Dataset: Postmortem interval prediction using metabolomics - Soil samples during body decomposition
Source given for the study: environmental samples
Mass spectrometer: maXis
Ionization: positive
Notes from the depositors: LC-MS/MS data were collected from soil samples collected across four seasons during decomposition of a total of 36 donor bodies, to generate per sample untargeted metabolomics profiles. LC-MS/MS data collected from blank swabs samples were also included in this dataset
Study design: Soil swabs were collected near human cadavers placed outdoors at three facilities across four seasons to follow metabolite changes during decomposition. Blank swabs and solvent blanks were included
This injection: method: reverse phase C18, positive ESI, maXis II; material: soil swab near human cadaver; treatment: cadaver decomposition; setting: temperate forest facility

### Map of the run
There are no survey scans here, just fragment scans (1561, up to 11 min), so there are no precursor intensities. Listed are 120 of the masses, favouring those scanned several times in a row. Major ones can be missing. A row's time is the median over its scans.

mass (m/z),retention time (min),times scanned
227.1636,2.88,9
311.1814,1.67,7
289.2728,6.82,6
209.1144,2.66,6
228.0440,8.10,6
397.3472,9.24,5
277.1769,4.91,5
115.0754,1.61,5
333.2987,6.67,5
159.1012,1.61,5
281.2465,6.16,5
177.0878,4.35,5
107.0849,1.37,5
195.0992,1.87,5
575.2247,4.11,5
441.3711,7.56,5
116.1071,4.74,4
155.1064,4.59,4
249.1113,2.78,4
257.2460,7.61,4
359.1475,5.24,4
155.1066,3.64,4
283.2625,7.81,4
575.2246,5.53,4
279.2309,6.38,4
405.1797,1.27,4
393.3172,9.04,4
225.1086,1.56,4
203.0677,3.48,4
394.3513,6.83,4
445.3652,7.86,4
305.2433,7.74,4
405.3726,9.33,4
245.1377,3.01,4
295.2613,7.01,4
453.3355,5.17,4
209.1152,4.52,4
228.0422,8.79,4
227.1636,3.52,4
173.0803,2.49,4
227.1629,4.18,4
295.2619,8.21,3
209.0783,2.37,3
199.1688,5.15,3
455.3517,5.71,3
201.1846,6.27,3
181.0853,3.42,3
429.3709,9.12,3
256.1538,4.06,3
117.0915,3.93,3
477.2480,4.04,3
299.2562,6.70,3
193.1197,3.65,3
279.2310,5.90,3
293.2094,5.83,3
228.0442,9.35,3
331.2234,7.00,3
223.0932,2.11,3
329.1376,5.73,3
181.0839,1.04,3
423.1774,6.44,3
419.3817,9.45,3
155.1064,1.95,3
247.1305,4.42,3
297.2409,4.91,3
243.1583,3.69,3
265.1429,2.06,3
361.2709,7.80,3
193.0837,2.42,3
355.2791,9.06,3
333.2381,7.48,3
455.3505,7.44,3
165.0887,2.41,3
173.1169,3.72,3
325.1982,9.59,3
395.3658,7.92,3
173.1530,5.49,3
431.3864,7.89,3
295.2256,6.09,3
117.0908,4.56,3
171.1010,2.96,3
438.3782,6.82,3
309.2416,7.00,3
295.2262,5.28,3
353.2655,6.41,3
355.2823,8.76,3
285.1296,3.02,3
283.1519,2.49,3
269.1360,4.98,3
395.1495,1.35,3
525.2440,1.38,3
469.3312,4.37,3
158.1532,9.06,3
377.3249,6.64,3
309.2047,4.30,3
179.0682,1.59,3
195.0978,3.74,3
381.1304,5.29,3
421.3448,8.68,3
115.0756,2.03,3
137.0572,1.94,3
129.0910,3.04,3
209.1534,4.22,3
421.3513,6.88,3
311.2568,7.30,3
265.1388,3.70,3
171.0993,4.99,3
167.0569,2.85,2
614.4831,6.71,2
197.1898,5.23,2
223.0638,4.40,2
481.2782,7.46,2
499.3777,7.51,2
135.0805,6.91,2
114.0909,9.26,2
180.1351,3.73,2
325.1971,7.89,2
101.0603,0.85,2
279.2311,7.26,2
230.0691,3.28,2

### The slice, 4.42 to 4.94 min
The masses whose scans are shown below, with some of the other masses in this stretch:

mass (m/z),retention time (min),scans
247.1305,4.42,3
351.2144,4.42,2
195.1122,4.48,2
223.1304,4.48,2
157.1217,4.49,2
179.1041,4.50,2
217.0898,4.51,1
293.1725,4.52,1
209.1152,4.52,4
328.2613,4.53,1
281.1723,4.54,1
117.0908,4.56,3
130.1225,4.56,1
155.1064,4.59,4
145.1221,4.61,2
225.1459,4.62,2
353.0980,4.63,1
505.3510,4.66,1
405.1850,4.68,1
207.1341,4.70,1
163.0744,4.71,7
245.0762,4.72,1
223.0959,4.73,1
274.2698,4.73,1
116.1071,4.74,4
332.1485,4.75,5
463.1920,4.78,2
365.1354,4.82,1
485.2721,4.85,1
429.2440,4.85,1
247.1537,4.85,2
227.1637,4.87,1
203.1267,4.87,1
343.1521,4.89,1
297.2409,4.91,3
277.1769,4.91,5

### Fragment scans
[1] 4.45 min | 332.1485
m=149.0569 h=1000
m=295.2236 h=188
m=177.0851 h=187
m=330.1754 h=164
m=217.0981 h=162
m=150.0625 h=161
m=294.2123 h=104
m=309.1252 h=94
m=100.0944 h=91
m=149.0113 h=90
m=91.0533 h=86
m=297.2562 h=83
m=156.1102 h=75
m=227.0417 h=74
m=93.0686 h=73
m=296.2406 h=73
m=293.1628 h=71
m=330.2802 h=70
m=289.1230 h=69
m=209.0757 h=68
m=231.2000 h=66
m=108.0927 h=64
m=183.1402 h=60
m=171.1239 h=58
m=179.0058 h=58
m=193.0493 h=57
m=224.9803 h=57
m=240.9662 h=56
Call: Best ion formula, uncertain: C18H22NO5+. A better scan would help confirm this. Some main peaks are unassigned, so the spectrum may be mixed.

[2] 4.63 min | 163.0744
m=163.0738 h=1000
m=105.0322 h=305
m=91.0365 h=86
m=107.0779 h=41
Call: Best ion formula, uncertain: C10H11O2+. May be an in-source fragment. Estimated probability 0.79.
Peaks:
163.0738 C10H11O2+ precursor
105.0322 C7H5O+ (loss of C3H6O)

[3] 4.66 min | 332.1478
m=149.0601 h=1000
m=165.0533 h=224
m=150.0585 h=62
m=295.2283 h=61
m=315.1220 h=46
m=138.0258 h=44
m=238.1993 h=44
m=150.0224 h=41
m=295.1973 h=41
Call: Best ion formula, uncertain: C18H22NO5+. Estimated probability 0.81.
Peaks:
315.1220 C18H19O5+ (loss of NH3)
165.0533 C9H9O3+
149.0601 C9H9O2+

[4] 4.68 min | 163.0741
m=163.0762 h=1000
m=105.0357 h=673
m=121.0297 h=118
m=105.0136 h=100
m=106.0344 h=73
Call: Ion formula C10H11O2+; adduct and structure open. A better scan would help confirm this.

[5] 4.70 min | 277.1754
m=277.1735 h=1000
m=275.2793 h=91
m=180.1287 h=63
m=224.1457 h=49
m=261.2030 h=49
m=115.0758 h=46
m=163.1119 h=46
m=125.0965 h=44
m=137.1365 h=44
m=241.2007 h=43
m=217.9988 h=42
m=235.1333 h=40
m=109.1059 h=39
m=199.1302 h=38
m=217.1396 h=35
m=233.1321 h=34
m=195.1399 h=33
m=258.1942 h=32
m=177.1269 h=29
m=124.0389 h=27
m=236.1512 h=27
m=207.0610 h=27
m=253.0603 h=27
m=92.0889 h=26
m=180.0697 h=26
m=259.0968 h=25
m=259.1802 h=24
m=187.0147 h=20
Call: Losses from the precursor: HCl to 241.2007, C6H6 to 199.1302.

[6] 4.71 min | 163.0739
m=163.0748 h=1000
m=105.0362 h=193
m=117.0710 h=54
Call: Ion formula C10H11O2+; adduct and structure open. A better scan would help confirm this.

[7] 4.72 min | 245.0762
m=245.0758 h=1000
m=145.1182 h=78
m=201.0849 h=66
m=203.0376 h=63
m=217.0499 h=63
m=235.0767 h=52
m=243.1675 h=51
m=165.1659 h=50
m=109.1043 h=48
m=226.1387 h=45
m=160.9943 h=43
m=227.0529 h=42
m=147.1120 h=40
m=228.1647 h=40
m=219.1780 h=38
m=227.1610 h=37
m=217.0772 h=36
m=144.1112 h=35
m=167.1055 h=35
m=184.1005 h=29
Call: Ion formula C12H14NaO4+; adduct and structure open. This ion alone may not settle the call.

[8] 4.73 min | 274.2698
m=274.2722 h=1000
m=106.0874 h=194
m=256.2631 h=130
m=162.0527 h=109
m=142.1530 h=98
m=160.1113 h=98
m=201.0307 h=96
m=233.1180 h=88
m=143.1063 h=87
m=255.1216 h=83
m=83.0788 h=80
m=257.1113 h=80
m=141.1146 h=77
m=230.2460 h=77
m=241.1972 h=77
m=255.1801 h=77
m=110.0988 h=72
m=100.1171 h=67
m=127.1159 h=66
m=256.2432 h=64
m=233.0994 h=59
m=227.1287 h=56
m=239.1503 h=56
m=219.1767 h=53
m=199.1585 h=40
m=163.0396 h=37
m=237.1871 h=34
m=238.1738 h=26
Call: Best ion formula, uncertain: C16H36NO2+. A better scan would help confirm this.

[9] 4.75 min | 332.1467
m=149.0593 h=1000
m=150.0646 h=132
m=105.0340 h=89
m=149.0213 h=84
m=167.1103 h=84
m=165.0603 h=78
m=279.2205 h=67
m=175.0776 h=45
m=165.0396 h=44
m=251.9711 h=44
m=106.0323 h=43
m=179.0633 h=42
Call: Likely formula C18H18O5 ([M+NH4]+, ion C18H22NO5+). A better scan would help confirm this. Estimated probability 0.71.
Peaks:
149.0593 C9H9O2+
149.0213 C8H5O3+
105.0340 C7H5O+
Possible structures for C18H18O5 [M+NH4]+ (probability):
Diethylene glycol dibenzoate, O=C(OCCOCCOC(=O)c1ccccc1)c1ccccc1: 0.32
something else: 0.68

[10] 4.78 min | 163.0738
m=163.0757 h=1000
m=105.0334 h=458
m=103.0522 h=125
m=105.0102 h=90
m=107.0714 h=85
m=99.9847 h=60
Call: Ion formula C10H11O2+; adduct and structure open. A better scan would help confirm this. Estimated probability 0.91.
Peaks:
163.0757 C10H11O2+ precursor
105.0334 C7H5O+ (loss of C3H6O)
Possible structures (probability):
Benzoylacetone, CC(=O)CC(=O)c1ccccc1 as [M+H]+: 0.19
Allyl benzoate, C=CCOC(=O)c1ccccc1 as [M+H]+: 0.08
3-hydroxypropyl benzoate, O=C(OCCCO)c1ccccc1 as [M+H-H2O]+: 0.07
something else: 0.66

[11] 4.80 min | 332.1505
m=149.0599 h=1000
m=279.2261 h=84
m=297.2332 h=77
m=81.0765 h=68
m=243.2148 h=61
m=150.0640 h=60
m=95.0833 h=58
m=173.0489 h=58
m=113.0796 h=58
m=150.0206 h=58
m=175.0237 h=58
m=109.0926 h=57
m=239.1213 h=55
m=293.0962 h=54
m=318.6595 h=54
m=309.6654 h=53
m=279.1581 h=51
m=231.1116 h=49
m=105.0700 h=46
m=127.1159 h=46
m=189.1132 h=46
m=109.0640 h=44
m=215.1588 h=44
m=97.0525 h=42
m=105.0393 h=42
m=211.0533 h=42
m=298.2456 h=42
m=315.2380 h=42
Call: Likely formula C18H18O5 ([M+NH4]+, ion C18H22NO5+). A better scan would help confirm this. Estimated probability 0.71.
Peaks:
189.1132 C9H17O4+
149.0599 C9H9O2+
109.0640 C7H9O+
105.0700 C8H9+
Possible structures for C18H18O5 [M+NH4]+ (probability):
Diethylene glycol dibenzoate, O=C(OCCOCCOC(=O)c1ccccc1)c1ccccc1: 0.32
something else: 0.68

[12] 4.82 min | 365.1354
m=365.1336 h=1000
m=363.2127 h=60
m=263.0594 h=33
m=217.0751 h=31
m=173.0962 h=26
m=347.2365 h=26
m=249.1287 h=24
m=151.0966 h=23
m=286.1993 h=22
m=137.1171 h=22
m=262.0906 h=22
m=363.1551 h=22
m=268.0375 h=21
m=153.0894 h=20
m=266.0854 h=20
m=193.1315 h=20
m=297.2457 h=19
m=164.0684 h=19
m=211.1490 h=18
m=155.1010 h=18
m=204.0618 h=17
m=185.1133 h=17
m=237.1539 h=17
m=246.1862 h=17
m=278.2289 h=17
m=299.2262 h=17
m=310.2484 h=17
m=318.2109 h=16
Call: Best ion formula, uncertain: C20H22NaO5+. This ion alone may not settle the call.

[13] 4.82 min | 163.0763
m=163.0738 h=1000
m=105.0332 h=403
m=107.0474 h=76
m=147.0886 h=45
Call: Best ion formula, uncertain: C10H11O2+. A better scan would help confirm this. Estimated probability 0.85.
Peaks:
163.0738 C10H11O2+ precursor
107.0474 C7H7O+ (loss of C3H4O)
105.0332 C7H5O+ (loss of C3H6O)
Possible structures (probability):
Benzoylacetone, CC(=O)CC(=O)c1ccccc1 as [M+H]+: 0.24
Allyl benzoate, C=CCOC(=O)c1ccccc1 as [M+H]+: 0.16
3-hydroxypropyl benzoate, O=C(OCCCO)c1ccccc1 as [M+H-H2O]+: 0.04
something else: 0.56

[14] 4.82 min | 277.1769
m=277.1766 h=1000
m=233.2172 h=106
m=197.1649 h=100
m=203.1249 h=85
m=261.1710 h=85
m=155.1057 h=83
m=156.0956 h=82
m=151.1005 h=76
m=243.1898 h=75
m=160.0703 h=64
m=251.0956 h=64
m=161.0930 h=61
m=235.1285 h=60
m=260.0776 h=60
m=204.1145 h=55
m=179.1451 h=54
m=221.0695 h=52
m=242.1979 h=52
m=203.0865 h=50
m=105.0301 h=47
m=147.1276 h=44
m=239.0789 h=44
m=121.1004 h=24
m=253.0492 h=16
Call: Losses from the precursor: H2S to 243.1898, C3H6 to 235.1285.

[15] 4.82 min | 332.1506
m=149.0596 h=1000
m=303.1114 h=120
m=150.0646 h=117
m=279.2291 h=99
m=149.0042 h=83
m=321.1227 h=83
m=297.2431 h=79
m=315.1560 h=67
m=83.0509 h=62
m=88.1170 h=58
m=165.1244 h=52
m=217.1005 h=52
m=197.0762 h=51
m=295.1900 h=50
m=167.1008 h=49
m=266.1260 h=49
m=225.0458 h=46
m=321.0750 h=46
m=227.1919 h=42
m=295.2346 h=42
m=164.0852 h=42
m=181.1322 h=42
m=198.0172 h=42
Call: Likely formula C18H18O5 ([M+NH4]+, ion C18H22NO5+). A better scan would help confirm this. Estimated probability 0.71.
Peaks:
217.1005 C17H13+
149.0596 C9H9O2+
83.0509 C5H7O+
Possible structures for C18H18O5 [M+NH4]+ (probability):
Diethylene glycol dibenzoate, O=C(OCCOCCOC(=O)c1ccccc1)c1ccccc1: 0.32
something else: 0.68

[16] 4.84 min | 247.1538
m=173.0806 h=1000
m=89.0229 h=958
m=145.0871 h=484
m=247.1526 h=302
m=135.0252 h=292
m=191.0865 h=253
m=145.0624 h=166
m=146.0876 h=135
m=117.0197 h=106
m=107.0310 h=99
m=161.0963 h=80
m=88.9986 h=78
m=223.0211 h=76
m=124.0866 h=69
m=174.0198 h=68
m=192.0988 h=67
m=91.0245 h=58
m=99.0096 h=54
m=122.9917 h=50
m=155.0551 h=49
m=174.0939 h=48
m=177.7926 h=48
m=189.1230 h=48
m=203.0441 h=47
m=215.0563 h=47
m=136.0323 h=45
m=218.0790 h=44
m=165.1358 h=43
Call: Likely formula C12H22O5 ([M+H]+, ion C12H23O5+). A better scan would help confirm this. Estimated probability 0.91.
Peaks:
247.1526 C12H23O5+ precursor
173.0806 C8H13O4+ (loss of C4H10O)
161.0963 C11H13O+
145.0871 C7H13O3+
117.0197 C4H5O4+
89.0229 C3H5O3+
Possible structures for C12H22O5 [M+H]+ (probability):
dibutyl (s)-malate, CCCCOC(=O)CC(O)C(=O)OCCCC: 0.17
butyl 2-(2-butoxy-2-oxoethoxy)acetate, CCCCOC(=O)COCC(=O)OCCCC: 0.05
something else: 0.78

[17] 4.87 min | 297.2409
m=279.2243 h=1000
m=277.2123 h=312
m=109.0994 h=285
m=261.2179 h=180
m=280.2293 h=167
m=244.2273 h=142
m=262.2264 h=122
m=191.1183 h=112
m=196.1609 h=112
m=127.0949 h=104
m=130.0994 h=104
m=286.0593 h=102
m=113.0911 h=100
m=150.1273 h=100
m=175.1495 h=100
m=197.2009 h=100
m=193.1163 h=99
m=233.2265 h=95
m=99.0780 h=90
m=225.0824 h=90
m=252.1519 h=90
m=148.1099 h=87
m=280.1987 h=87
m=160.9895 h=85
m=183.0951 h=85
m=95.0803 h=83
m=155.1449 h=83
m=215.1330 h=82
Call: Ion formula C18H33O3+; adduct and structure open. A better scan would help confirm this. Some main peaks are unassigned, so the spectrum may be mixed.

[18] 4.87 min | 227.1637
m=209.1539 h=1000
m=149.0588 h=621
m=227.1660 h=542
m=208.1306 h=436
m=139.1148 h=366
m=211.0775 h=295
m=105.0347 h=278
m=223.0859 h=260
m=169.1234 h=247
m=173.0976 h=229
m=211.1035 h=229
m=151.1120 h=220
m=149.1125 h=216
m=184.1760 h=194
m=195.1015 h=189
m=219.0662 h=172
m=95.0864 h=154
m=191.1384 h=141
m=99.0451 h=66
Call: Best ion formula, uncertain: C13H23O3+.

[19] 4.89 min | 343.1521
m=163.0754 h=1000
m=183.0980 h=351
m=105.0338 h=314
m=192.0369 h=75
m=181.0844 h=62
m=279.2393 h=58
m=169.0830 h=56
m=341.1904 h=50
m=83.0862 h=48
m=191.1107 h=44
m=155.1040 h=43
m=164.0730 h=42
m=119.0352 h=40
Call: [M+H]+ of C20H22O5; a weak lead is Di(propylene glycol) dibenzoate, CC(COCC(C)OC(=O)c1ccccc1)OC(=O)c1ccccc1 or something close to it. Estimated probability 0.59.
Peaks:
181.0844 C10H13O3+
163.0754 C10H11O2+
119.0352 C4H7O4+
105.0338 C7H5O+
83.0862 C6H11+
Possible structures for C20H22O5 [M+H]+ (probability):
Di(propylene glycol) dibenzoate, CC(COCC(C)OC(=O)c1ccccc1)OC(=O)c1ccccc1: 0.30
2-(2-benzoyloxypropoxy)propyl benzoate, CC(COC(=O)c1ccccc1)OCC(C)OC(=O)c1ccccc1: 0.20
3-(3-benzoyloxypropoxy)propyl benzoate, O=C(OCCCOCCCOC(=O)c1ccccc1)c1ccccc1: 0.10
3-(2-benzoyloxypropoxy)propyl benzoate, CC(COCCCOC(=O)c1ccccc1)OC(=O)c1ccccc1: 0.04
something else: 0.36

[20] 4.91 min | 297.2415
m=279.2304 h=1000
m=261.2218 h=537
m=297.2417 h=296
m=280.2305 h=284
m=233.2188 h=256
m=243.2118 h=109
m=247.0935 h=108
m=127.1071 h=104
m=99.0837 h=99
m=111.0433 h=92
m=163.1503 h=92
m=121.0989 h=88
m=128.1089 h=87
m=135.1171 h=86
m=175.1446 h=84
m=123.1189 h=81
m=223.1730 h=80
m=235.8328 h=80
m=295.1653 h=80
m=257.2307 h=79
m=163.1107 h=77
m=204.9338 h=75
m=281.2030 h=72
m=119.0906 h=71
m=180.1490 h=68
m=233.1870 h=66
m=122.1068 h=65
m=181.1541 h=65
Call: Ion formula C18H33O3+; adduct and structure open. Estimated probability 0.99.
Peaks:
297.2417 C18H33O3+ precursor
279.2304 C18H31O2+ (loss of H2O)
261.2218 C18H29O+ (loss of 2 H2O)
243.2118 C18H27+ (loss of 3 H2O)
163.1107 C11H15O+
135.1171 C10H15+
111.0433 C6H7O2+

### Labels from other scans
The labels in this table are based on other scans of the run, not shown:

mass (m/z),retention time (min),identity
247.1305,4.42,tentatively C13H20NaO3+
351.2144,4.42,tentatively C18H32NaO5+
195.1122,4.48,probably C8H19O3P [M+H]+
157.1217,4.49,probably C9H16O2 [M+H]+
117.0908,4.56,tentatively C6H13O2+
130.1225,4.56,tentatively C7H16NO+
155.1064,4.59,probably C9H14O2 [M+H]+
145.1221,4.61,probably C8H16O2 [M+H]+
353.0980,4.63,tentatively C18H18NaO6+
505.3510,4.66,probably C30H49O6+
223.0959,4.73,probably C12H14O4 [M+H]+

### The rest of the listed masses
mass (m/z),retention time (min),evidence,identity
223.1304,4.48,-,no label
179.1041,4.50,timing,probably [M+Na]+ of the molecule that gives 157.1217 (C9H16O2)
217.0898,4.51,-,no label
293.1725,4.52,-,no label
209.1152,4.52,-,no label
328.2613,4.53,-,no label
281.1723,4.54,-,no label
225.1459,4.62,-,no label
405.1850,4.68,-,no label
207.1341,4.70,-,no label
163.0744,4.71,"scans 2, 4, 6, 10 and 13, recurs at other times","tentatively C10H11O2+ (perhaps background, or a peak's tail)"
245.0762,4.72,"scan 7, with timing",probably [M+Na]+ of the molecule that gives 223.0959 (C12H14O4)
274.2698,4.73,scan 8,tentatively C16H36NO2+
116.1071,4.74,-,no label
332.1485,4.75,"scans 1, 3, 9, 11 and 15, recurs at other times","probably C18H18O5 [M+NH4]+ (perhaps background, or a peak's tail)"
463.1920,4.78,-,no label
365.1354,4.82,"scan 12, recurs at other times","tentatively C20H22NaO5+ (perhaps background, or a peak's tail)"
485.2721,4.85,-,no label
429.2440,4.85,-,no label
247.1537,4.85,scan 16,probably C12H22O5 [M+H]+
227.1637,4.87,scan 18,tentatively C13H23O3+
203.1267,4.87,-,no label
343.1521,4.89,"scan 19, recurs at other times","tentatively Di(propylene glycol) dibenzoate or an isomer, C20H22O5 [M+H]+, usually a lab contaminant (perhaps background, or a peak's tail)"
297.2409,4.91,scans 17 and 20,probably C18H33O3+ (the spectrum may be mixed)
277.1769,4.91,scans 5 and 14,no label

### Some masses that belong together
- At 4.49 min, 2 masses probably come from one molecule, C9H16O2: 157.1217 [M+H]+ and 179.1041 [M+Na]+.
- At 4.73 min, 2 masses probably come from one molecule, C12H14O4: 223.0959 [M+H]+ and 245.0762 [M+Na]+.